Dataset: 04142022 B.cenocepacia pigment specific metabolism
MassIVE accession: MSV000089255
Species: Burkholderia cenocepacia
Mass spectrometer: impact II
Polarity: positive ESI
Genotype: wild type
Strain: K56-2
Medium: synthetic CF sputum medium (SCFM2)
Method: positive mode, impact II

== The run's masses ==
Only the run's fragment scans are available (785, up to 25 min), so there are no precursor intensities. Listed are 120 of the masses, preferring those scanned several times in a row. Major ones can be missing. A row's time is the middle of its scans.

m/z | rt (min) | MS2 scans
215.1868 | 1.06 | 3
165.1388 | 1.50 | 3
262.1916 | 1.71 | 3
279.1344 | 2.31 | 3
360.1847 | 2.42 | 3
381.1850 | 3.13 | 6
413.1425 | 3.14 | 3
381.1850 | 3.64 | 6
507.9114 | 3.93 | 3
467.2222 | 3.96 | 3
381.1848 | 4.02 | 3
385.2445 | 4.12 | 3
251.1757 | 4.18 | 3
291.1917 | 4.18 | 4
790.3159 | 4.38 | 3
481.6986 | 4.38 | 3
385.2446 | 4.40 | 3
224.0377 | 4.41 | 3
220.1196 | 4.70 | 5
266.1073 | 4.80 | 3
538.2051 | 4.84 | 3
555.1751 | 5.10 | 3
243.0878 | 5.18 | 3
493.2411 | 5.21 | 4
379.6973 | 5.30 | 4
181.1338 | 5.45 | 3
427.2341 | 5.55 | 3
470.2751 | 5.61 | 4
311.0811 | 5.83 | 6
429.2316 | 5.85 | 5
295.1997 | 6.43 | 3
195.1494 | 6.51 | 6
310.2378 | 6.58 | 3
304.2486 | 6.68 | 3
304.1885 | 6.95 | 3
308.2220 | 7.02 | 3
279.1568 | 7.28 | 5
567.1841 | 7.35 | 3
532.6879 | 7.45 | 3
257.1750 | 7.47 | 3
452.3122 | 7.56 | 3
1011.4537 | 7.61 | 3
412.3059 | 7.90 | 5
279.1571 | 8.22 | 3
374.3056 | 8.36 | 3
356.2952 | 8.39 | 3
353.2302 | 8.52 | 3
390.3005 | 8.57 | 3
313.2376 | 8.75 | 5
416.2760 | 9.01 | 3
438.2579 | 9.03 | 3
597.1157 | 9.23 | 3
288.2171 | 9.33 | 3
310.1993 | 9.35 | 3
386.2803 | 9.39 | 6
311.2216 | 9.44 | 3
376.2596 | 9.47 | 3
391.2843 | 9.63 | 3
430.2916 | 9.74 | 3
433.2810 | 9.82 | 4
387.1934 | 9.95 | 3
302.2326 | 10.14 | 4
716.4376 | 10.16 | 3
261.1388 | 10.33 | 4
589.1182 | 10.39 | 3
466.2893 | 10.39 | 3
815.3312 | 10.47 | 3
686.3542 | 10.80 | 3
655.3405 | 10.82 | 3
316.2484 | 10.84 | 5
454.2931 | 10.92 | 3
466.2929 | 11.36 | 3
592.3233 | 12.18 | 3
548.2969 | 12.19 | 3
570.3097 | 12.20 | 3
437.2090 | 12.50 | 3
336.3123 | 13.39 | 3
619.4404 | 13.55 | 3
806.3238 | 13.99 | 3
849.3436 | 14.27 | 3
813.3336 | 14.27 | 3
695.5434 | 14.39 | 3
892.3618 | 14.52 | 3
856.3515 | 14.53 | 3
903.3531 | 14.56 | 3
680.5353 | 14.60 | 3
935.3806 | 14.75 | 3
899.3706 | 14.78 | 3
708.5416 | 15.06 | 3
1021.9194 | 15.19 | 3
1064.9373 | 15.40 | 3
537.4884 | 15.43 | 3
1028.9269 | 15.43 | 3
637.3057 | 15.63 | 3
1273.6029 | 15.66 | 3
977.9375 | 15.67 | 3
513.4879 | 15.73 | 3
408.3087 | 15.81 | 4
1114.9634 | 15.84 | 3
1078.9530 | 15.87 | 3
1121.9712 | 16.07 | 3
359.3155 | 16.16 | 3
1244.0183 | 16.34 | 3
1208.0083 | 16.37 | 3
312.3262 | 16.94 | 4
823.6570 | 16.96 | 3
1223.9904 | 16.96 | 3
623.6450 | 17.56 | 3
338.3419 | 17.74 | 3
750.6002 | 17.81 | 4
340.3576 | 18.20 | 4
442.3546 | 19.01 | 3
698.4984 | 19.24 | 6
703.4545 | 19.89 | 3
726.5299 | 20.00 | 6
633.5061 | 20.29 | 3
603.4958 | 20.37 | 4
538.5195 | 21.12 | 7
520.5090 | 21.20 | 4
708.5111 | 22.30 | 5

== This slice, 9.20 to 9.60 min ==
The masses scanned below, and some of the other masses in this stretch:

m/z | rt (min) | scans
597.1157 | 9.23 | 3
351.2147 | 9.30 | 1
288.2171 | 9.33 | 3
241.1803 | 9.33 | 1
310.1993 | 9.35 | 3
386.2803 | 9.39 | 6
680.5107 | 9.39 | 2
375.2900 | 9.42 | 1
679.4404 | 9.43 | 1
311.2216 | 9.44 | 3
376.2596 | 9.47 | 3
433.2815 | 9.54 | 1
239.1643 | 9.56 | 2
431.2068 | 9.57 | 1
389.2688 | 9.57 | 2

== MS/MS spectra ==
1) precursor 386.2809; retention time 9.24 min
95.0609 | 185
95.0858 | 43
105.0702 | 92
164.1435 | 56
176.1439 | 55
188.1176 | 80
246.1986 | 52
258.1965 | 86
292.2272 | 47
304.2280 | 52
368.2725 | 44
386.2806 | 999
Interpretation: Ion formula C23H36N3O2+; adduct and structure open.
Assigned peaks:
  95.0609 C5H7N2+
  95.0858 C7H11+
  105.0702 C8H9+
  164.1435 C11H18N+
  176.1439 C12H18N+
  188.1176 C11H14N3+ (loss of C12H22O2)
  246.1986 C17H26O+•
  258.1965 C16H24N3+ (loss of C7H12O2)
  292.2272 C18H30NO2+ (loss of C5H6N2)
  304.2280 C19H30NO2+ (loss of C4H6N2)
  386.2806 C23H36N3O2+ precursor

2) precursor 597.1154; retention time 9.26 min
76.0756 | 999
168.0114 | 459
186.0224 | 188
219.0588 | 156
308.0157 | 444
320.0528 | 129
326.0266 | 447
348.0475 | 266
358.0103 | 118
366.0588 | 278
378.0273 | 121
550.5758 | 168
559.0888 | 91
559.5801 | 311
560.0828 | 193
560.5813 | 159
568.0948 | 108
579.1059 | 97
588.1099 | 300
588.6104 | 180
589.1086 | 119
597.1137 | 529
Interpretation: Ion C18H20F3N8O12+; neutral C18H19F3N8O12, RDBE 12; structure open.
Assigned peaks:
  76.0756 C3H10NO+
  579.1059 C18H18F3N8O11+ (loss of H2O)
  597.1137 C18H20F3N8O12+ precursor

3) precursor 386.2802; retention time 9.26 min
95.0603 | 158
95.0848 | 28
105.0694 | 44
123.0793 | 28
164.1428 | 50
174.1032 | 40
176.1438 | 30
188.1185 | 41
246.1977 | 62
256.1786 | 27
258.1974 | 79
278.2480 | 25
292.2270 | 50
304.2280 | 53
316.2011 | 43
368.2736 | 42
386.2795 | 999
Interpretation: Ion formula C23H36N3O2+; adduct and structure open.
Assigned peaks:
  95.0603 C5H7N2+
  95.0848 C7H11+
  105.0694 C8H9+
  123.0793 C6H9N3+•
  164.1428 C11H18N+
  174.1032 C10H12N3+
  176.1438 C12H18N+
  188.1185 C11H14N3+ (loss of C12H22O2)
  246.1977 C17H26O+•
  278.2480 C18H32NO+ (loss of C5H4N2O)
  292.2270 C18H30NO2+ (loss of C5H6N2)
  304.2280 C19H30NO2+ (loss of C4H6N2)
  316.2011 C18H26N3O2+ (loss of C5H10)
  386.2795 C23H36N3O2+ precursor

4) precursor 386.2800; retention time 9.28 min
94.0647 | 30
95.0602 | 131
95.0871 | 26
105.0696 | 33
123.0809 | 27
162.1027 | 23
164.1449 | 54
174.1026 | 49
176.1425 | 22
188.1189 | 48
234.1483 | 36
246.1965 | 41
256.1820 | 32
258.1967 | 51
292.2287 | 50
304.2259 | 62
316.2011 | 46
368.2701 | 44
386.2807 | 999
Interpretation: Ion formula C23H36N3O2+; adduct and structure open.
Assigned peaks:
  94.0647 C6H8N+
  95.0602 C5H7N2+
  105.0696 C8H9+
  123.0809 C8H11O+
  162.1027 C9H12N3+
  174.1026 C10H12N3+
  176.1425 C12H18N+
  188.1189 C11H14N3+ (loss of C12H22O2)
  234.1483 C14H20NO2+ (loss of C9H16N2)
  246.1965 C15H24N3+ (loss of C8H12O2)
  256.1820 C18H24O+•
  258.1967 C16H24N3+ (loss of C7H12O2)
  316.2011 C18H26N3O2+ (loss of C5H10)
  368.2701 C23H34N3O+ (loss of H2O)
  386.2807 C23H36N3O2+ precursor

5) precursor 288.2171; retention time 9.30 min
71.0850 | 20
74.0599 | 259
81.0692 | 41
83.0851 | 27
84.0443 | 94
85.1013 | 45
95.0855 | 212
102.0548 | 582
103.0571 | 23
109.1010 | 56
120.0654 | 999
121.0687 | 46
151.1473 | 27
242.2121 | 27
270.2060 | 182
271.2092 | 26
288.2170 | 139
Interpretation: Ion formula C15H30NO4+; adduct and structure open. Likely class: Carboxylic acids and derivatives.
Assigned peaks:
  74.0599 C3H8NO+
  81.0692 C6H9+
  84.0443 C4H6NO+
  85.1013 C6H13+
  95.0855 C7H11+ (loss of C8H19NO4)
  102.0548 C4H8NO2+ (loss of C11H22O2)
  109.1010 C8H13+ (loss of C7H17NO4)
  120.0654 C4H10NO3+ (loss of C11H20O)
  270.2060 C15H28NO3+ (loss of H2O)
  288.2170 C15H30NO4+ precursor

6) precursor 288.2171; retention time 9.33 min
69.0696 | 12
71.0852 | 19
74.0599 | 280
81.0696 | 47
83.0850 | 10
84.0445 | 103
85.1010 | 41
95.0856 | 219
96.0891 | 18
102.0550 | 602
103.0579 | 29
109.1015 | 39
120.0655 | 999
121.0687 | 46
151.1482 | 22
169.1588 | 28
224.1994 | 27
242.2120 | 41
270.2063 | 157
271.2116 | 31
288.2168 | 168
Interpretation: Ion formula C15H30NO4+; adduct and structure open. Likely class: Carboxylic acids and derivatives.
Assigned peaks:
  74.0599 C3H8NO+
  81.0696 C6H9+
  84.0445 C4H6NO+
  85.1010 C6H13+
  95.0856 C7H11+ (loss of C8H19NO4)
  102.0550 C4H8NO2+ (loss of C11H22O2)
  120.0655 C4H10NO3+ (loss of C11H20O)
  242.2120 C14H28NO2+ (loss of CH2O2)
  270.2063 C15H28NO3+ (loss of H2O)
  288.2168 C15H30NO4+ precursor

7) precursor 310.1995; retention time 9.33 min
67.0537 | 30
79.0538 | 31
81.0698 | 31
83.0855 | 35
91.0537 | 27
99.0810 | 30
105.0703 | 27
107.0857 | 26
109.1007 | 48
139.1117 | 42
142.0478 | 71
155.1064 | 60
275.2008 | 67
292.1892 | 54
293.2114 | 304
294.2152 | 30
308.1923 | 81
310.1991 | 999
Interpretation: Ion formula C15H29NNaO4+; adduct and structure open. This ion alone may not settle the call.

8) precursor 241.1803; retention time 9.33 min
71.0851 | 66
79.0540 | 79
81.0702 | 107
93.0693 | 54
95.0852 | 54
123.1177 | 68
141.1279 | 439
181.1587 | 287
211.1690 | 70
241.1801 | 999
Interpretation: Likely formula C14H24O3 ([M+H]+, ion C14H25O3+).
Possible structures for C14H24O3 [M+H]+ (probability):
  0.19 CCCCCCCCC(=O)CC1CCC(=O)O1 (in silico)
  0.81 none of these
Assigned peaks:
  71.0851 C5H11+ (loss of C9H14O3)
  79.0540 C6H7+ (loss of C8H18O3)
  81.0702 C6H9+ (loss of C8H16O3)
  93.0693 C7H9+ (loss of C7H16O3)
  95.0852 C7H11+ (loss of C7H14O3)
  123.1177 C9H15+ (loss of C5H10O3)
  141.1279 C9H17O+ (loss of C5H8O2)
  181.1587 C12H21O+ (loss of C2H4O2)
  211.1690 C13H23O2+ (loss of CH2O)
  241.1801 C14H25O3+ precursor

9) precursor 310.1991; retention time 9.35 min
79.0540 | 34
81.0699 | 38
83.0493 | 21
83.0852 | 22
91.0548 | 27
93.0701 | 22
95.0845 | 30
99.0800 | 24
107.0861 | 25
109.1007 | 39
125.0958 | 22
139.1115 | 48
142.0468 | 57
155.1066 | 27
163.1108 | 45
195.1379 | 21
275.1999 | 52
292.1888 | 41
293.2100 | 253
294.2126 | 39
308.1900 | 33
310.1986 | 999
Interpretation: Likely formula C15H29NO4 ([M+Na]+, ion C15H29NNaO4+). Likely class: Carboxylic acids and derivatives. This ion alone may not settle the call.
Assigned peaks:
  79.0540 C6H7+
  81.0699 C6H9+
  83.0493 C5H7O+
  83.0852 C6H11+
  91.0548 C7H7+
  93.0701 C7H9+
  95.0845 C7H11+
  99.0800 C6H11O+
  107.0861 C8H11+
  109.1007 C8H13+
  125.0958 C8H13O+ (loss of C7H16NNaO3)
  139.1115 C9H15O+ (loss of C6H14NNaO3)
  142.0468 C4H9NNaO3+ (loss of C11H20O)
  155.1066 C9H15O2+ (loss of C6H14NNaO2)
  163.1108 C11H15O+
  195.1379 C12H19O2+
  292.1888 C15H27NNaO3+ (loss of H2O)
  310.1986 C15H29NNaO4+ precursor

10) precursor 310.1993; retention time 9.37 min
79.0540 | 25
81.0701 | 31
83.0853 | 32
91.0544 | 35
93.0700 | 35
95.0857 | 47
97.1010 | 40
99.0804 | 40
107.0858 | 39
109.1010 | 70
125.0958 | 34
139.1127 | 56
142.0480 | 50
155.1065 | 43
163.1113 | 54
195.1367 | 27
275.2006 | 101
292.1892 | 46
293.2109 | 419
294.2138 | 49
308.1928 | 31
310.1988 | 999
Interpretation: Ion formula C15H29NNaO4+; adduct and structure open. This ion alone may not settle the call.

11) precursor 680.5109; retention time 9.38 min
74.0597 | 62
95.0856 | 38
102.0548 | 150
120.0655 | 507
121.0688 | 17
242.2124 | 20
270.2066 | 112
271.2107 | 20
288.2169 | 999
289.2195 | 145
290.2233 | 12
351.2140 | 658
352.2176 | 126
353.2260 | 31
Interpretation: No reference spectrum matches. Formula: undetermined. Small ions: 120.0655 C4H10NO3+, 102.0548 C4H8NO2+, 74.0597 C3H8NO+.

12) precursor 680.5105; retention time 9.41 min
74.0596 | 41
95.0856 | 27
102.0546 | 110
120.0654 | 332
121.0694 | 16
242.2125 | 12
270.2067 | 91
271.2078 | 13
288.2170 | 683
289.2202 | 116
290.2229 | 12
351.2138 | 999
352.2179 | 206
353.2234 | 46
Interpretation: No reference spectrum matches. Formula: undetermined. Small ions: 120.0654 C4H10NO3+, 102.0546 C4H8NO2+.

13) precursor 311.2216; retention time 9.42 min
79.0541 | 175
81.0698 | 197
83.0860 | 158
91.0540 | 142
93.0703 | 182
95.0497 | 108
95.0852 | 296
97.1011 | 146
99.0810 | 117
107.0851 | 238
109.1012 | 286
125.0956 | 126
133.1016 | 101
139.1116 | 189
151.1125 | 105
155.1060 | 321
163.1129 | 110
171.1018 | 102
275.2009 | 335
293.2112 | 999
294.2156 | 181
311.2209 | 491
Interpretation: Ion formula C18H31O4+; adduct and structure open.
Assigned peaks:
  79.0541 C6H7+
  81.0698 C6H9+
  83.0860 C6H11+
  91.0540 C7H7+
  93.0703 C7H9+
  95.0497 C6H7O+
  95.0852 C7H11+
  97.1011 C7H13+
  99.0810 C6H11O+
  107.0851 C8H11+
  109.1012 C8H13+
  125.0956 C8H13O+ (loss of C10H18O3)
  133.1016 C10H13+ (loss of C8H18O4)
  139.1116 C9H15O+ (loss of C9H16O3)
  151.1125 C10H15O+ (loss of C8H16O3)
  155.1060 C9H15O2+ (loss of C9H16O2)
  171.1018 C9H15O3+ (loss of C9H16O)
  275.2009 C18H27O2+ (loss of 2 H2O)
  293.2112 C18H29O3+ (loss of H2O)
  311.2209 C18H31O4+ precursor

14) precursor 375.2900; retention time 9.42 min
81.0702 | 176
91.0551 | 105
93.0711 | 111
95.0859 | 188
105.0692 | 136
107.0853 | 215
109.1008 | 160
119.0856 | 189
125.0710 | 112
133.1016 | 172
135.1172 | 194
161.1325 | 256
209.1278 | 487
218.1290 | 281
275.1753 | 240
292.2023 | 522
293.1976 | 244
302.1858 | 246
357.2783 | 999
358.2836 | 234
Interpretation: Likely formula C24H38O3 ([M+H]+, ion C24H39O3+). Likely class: Steroids and steroid derivatives.
Assigned peaks:
  81.0702 C6H9+
  91.0551 C7H7+
  95.0859 C7H11+
  105.0692 C8H9+
  107.0853 C8H11+
  109.1008 C8H13+
  119.0856 C9H11+
  133.1016 C10H13+
  135.1172 C10H15+
  161.1325 C12H17+
  357.2783 C24H37O2+ (loss of H2O)

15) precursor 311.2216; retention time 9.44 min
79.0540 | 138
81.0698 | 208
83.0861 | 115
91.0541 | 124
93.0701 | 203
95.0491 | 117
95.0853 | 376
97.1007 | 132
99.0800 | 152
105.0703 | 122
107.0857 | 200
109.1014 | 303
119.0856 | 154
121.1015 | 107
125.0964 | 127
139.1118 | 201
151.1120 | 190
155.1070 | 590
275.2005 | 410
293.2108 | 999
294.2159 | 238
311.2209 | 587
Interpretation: Ion formula C18H31O4+; adduct and structure open.
Assigned peaks:
  79.0540 C6H7+
  81.0698 C6H9+
  83.0861 C6H11+
  91.0541 C7H7+
  93.0701 C7H9+
  95.0491 C6H7O+
  95.0853 C7H11+
  97.1007 C7H13+
  99.0800 C6H11O+
  105.0703 C8H9+
  107.0857 C8H11+
  109.1014 C8H13+
  119.0856 C9H11+ (loss of C9H20O4)
  121.1015 C9H13+ (loss of C9H18O4)
  125.0964 C8H13O+ (loss of C10H18O3)
  139.1118 C9H15O+ (loss of C9H16O3)
  151.1120 C10H15O+ (loss of C8H16O3)
  155.1070 C9H15O2+ (loss of C9H16O2)
  275.2005 C18H27O2+ (loss of 2 H2O)
  293.2108 C18H29O3+ (loss of H2O)
  311.2209 C18H31O4+ precursor

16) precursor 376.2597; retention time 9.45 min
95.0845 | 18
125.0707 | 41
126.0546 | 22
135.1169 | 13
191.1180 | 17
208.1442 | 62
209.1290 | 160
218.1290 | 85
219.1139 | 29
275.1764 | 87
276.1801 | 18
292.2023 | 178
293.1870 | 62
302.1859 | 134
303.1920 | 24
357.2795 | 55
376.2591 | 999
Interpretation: Likely CC(C)(C)C(=O)Nc1cc(NC(=O)C(C)(C)C)cc(NC(=O)C(C)(C)C)c1 (C21H33N3O3, [M+H]+). Likely class: Benzene and substituted derivatives.
Possible structures for C21H33N3O3 [M+H]+ (probability):
  0.70 CC(C)(C)C(=O)Nc1cc(NC(=O)C(C)(C)C)cc(NC(=O)C(C)(C)C)c1
  0.30 none of these
Assigned peaks:
  125.0707 C6H9N2O+
  126.0546 C6H8NO2+
  135.1169 C10H15+
  191.1180 C11H15N2O+ (loss of C10H19NO2)
  208.1442 C11H18N3O+ (loss of C10H16O2)
  209.1290 C11H17N2O2+ (loss of C10H17NO)
  218.1290 C12H16N3O+ (loss of C9H18O2)
  275.1764 C16H23N2O2+ (piece *c1cc(NC(=O)C(C)(C)C)cc(NC(=O)C(C)(C)C)c1)
  292.2023 C16H26N3O2+ (piece *Nc1cc(NC(=O)C(C)(C)C)cc(NC(=O)C(C)(C)C)c1)
  302.1859 C17H24N3O2+ (loss of C4H10O)
  376.2591 C21H34N3O3+ precursor

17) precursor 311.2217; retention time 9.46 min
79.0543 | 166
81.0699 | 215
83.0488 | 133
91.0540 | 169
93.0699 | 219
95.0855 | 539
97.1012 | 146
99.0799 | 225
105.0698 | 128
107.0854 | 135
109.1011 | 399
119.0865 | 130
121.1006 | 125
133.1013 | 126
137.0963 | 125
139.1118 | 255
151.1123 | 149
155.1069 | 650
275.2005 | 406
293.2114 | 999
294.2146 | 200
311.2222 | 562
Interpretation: Ion formula C18H31O4+; adduct and structure open.
Assigned peaks:
  79.0543 C6H7+
  81.0699 C6H9+
  83.0488 C5H7O+
  91.0540 C7H7+
  93.0699 C7H9+
  95.0855 C7H11+
  97.1012 C7H13+
  99.0799 C6H11O+
  105.0698 C8H9+
  107.0854 C8H11+
  109.1011 C8H13+
  119.0865 C9H11+ (loss of C9H20O4)
  121.1006 C9H13+ (loss of C9H18O4)
  133.1013 C10H13+ (loss of C8H18O4)
  137.0963 C9H13O+ (loss of C9H18O3)
  139.1118 C9H15O+ (loss of C9H16O3)
  151.1123 C10H15O+ (loss of C8H16O3)
  155.1069 C9H15O2+ (loss of C9H16O2)
  275.2005 C18H27O2+ (loss of 2 H2O)
  293.2114 C18H29O3+ (loss of H2O)
  311.2222 C18H31O4+ precursor

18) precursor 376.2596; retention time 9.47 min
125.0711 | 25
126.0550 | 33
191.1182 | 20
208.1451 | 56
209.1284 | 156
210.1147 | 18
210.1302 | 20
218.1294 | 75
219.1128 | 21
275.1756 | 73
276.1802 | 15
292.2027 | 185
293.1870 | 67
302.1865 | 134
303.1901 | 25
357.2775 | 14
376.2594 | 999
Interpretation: Likely CC(C)(C)C(=O)Nc1cc(NC(=O)C(C)(C)C)cc(NC(=O)C(C)(C)C)c1 (C21H33N3O3, [M+H]+). Likely class: Benzene and substituted derivatives.
Possible structures for C21H33N3O3 [M+H]+ (probability):
  0.71 CC(C)(C)C(=O)Nc1cc(NC(=O)C(C)(C)C)cc(NC(=O)C(C)(C)C)c1
  0.29 none of these
Assigned peaks:
  125.0711 C6H9N2O+
  126.0550 C6H8NO2+
  191.1182 C11H15N2O+ (loss of C10H19NO2)
  208.1451 C11H18N3O+ (loss of C10H16O2)
  209.1284 C11H17N2O2+ (loss of C10H17NO)
  218.1294 C12H16N3O+ (loss of C9H18O2)
  219.1128 C12H15N2O2+ (loss of C9H19NO)
  275.1756 C16H23N2O2+ (piece *c1cc(NC(=O)C(C)(C)C)cc(NC(=O)C(C)(C)C)c1)
  292.2027 C16H26N3O2+ (piece *Nc1cc(NC(=O)C(C)(C)C)cc(NC(=O)C(C)(C)C)c1)
  293.1870 C16H25N2O3+ (loss of C5H9N)
  302.1865 C17H24N3O2+ (loss of C4H10O)
  376.2594 C21H34N3O3+ precursor

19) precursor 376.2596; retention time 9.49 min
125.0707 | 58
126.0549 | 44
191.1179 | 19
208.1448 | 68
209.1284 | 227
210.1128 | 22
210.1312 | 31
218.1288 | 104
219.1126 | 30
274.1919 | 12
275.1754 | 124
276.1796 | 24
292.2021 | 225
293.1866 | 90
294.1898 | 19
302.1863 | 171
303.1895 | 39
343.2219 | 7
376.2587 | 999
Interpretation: Likely CC(C)(C)C(=O)Nc1cc(NC(=O)C(C)(C)C)cc(NC(=O)C(C)(C)C)c1 (C21H33N3O3, [M+H]+). Likely class: Benzene and substituted derivatives.
Possible structures for C21H33N3O3 [M+H]+ (probability):
  0.71 CC(C)(C)C(=O)Nc1cc(NC(=O)C(C)(C)C)cc(NC(=O)C(C)(C)C)c1
  0.29 none of these
Assigned peaks:
  125.0707 C6H9N2O+
  126.0549 C6H8NO2+
  191.1179 C11H15N2O+ (loss of C10H19NO2)
  208.1448 C11H18N3O+ (loss of C10H16O2)
  209.1284 C11H17N2O2+ (loss of C10H17NO)
  210.1128 C11H16NO3+ (loss of C10H18N2)
  218.1288 C12H16N3O+ (loss of C9H18O2)
  219.1126 C12H15N2O2+ (loss of C9H19NO)
  274.1919 C16H24N3O+ (loss of C5H10O2)
  275.1754 C16H23N2O2+ (piece *c1cc(NC(=O)C(C)(C)C)cc(NC(=O)C(C)(C)C)c1)
  292.2021 C16H26N3O2+ (piece *Nc1cc(NC(=O)C(C)(C)C)cc(NC(=O)C(C)(C)C)c1)
  293.1866 C16H25N2O3+ (loss of C5H9N)
  302.1863 C17H24N3O2+ (loss of C4H10O)
  376.2587 C21H34N3O3+ precursor

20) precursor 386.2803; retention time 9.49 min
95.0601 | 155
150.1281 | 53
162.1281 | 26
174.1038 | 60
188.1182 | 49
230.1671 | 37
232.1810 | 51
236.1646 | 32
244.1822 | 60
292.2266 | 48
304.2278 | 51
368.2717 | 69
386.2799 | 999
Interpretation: Likely formula C23H35N3O2 ([M+H]+, ion C23H36N3O2+).
Assigned peaks:
  95.0601 C5H7N2+
  150.1281 C10H16N+
  162.1281 C11H16N+
  174.1038 C12H14O+•
  188.1182 C11H14N3+ (loss of C12H22O2)
  230.1671 C16H22O+•
  232.1810 C14H22N3+ (loss of C9H14O2)
  236.1646 C14H22NO2+ (loss of C9H14N2)
  244.1822 C17H24O+•
  292.2266 C18H30NO2+ (loss of C5H6N2)
  304.2278 C19H30NO2+ (loss of C4H6N2)
  386.2799 C23H36N3O2+ precursor

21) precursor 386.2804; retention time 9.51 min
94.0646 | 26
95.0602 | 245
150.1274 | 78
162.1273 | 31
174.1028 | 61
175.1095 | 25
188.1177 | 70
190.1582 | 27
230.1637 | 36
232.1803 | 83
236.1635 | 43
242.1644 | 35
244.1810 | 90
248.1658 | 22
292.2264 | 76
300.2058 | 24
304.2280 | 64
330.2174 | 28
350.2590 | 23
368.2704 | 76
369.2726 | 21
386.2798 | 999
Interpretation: Likely formula C23H35N3O2 ([M+H]+, ion C23H36N3O2+).
Assigned peaks:
  94.0646 C6H8N+
  95.0602 C5H7N2+
  150.1274 C10H16N+
  162.1273 C11H16N+
  174.1028 C10H12N3+
  175.1095 C10H13N3+•
  188.1177 C11H14N3+ (loss of C12H22O2)
  190.1582 C13H20N+ (loss of C10H16N2O2)
  232.1803 C14H22N3+ (loss of C9H14O2)
  242.1644 C15H20N3+ (loss of C8H16O2)
  244.1810 C15H22N3+ (loss of C8H14O2)
  292.2264 C18H30NO2+ (loss of C5H6N2)
  304.2280 C19H30NO2+ (loss of C4H6N2)
  330.2174 C19H28N3O2+ (loss of C4H8)
  350.2590 C23H32N3+ (loss of 2 H2O)
  368.2704 C23H34N3O+ (loss of H2O)
  386.2798 C23H36N3O2+ precursor

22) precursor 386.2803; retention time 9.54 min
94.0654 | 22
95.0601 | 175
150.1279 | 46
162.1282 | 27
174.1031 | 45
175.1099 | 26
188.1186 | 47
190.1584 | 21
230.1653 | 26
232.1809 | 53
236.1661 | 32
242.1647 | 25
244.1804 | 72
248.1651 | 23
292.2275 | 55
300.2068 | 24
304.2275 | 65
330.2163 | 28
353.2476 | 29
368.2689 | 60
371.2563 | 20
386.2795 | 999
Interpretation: Likely formula C23H35N3O2 ([M+H]+, ion C23H36N3O2+).
Assigned peaks:
  94.0654 C6H8N+
  95.0601 C5H7N2+
  150.1279 C10H16N+
  162.1282 C11H16N+
  174.1031 C10H12N3+
  175.1099 C10H13N3+•
  188.1186 C11H14N3+ (loss of C12H22O2)
  190.1584 C13H20N+ (loss of C10H16N2O2)
  230.1653 C14H20N3+ (loss of C9H16O2)
  232.1809 C14H22N3+ (loss of C9H14O2)
  242.1647 C15H20N3+ (loss of C8H16O2)
  244.1804 C15H22N3+ (loss of C8H14O2)
  248.1651 C15H22NO2+ (loss of C8H14N2)
  292.2275 C18H30NO2+ (loss of C5H6N2)
  300.2068 C18H26N3O+ (loss of C5H10O)
  304.2275 C19H30NO2+ (loss of C4H6N2)
  368.2689 C23H34N3O+ (loss of H2O)
  371.2563 C22H33N3O2+•
  386.2795 C23H36N3O2+ precursor

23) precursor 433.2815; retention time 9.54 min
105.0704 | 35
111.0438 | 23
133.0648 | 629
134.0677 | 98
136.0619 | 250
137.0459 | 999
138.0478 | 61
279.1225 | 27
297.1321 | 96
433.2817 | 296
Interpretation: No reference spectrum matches. Formula: undetermined. Small ions: 137.0459 C5H5N4O+, 136.0619 C5H6N5+. Possible markers: 136.0619 (protonated adenine).

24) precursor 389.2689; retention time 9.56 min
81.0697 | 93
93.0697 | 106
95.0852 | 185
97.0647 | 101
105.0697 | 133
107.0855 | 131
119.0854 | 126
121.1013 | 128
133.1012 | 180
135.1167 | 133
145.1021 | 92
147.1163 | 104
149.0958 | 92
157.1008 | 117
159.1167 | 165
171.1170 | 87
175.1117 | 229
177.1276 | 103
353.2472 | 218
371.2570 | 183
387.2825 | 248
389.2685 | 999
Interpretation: Ion formula C24H37O4+; adduct and structure open. Likely class: Steroids and steroid derivatives.
Assigned peaks:
  81.0697 C6H9+
  93.0697 C7H9+
  95.0852 C7H11+
  97.0647 C6H9O+
  105.0697 C8H9+
  107.0855 C8H11+
  119.0854 C9H11+
  121.1013 C9H13+
  133.1012 C10H13+
  135.1167 C10H15+
  145.1021 C11H13+
  147.1163 C11H15+
  149.0958 C10H13O+
  157.1008 C12H13+
  159.1167 C12H15+
  171.1170 C13H15+
  175.1117 C12H15O+
  177.1276 C12H17O+
  353.2472 C24H33O2+ (loss of 2 H2O)
  371.2570 C24H35O3+ (loss of H2O)
  389.2685 C24H37O4+ precursor

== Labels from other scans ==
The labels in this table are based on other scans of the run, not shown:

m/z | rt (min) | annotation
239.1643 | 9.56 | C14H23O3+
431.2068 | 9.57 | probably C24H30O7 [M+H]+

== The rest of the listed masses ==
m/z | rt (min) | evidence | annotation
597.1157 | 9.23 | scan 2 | C18H20F3N8O12+
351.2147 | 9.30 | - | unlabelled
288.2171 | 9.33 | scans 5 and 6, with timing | probably [M+H]+ of the molecule that gives 310.1993 (C15H29NO4)
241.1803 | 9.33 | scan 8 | probably C14H24O3 [M+H]+
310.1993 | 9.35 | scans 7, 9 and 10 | probably C15H29NO4 [M+Na]+
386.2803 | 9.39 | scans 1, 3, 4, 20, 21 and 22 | probably C23H35N3O2 [M+H]+
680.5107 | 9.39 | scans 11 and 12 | unlabelled
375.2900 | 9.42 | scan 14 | probably C24H38O3 [M+H]+
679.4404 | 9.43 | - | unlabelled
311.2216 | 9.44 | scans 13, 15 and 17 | C18H31O4+
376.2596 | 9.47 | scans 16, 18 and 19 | likely CC(C)(C)C(=O)Nc1cc(NC(=O)C(C)(C)C)cc(NC(=O)C(C)(C)C)c1, C21H33N3O3 [M+H]+, usually a lab contaminant
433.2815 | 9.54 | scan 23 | unlabelled
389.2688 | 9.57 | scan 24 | C24H37O4+

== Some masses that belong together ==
- At 9.35 min, 2 masses probably come from one molecule, C15H29NO4: 310.1993 [M+Na]+ and 288.2171 [M+H]+.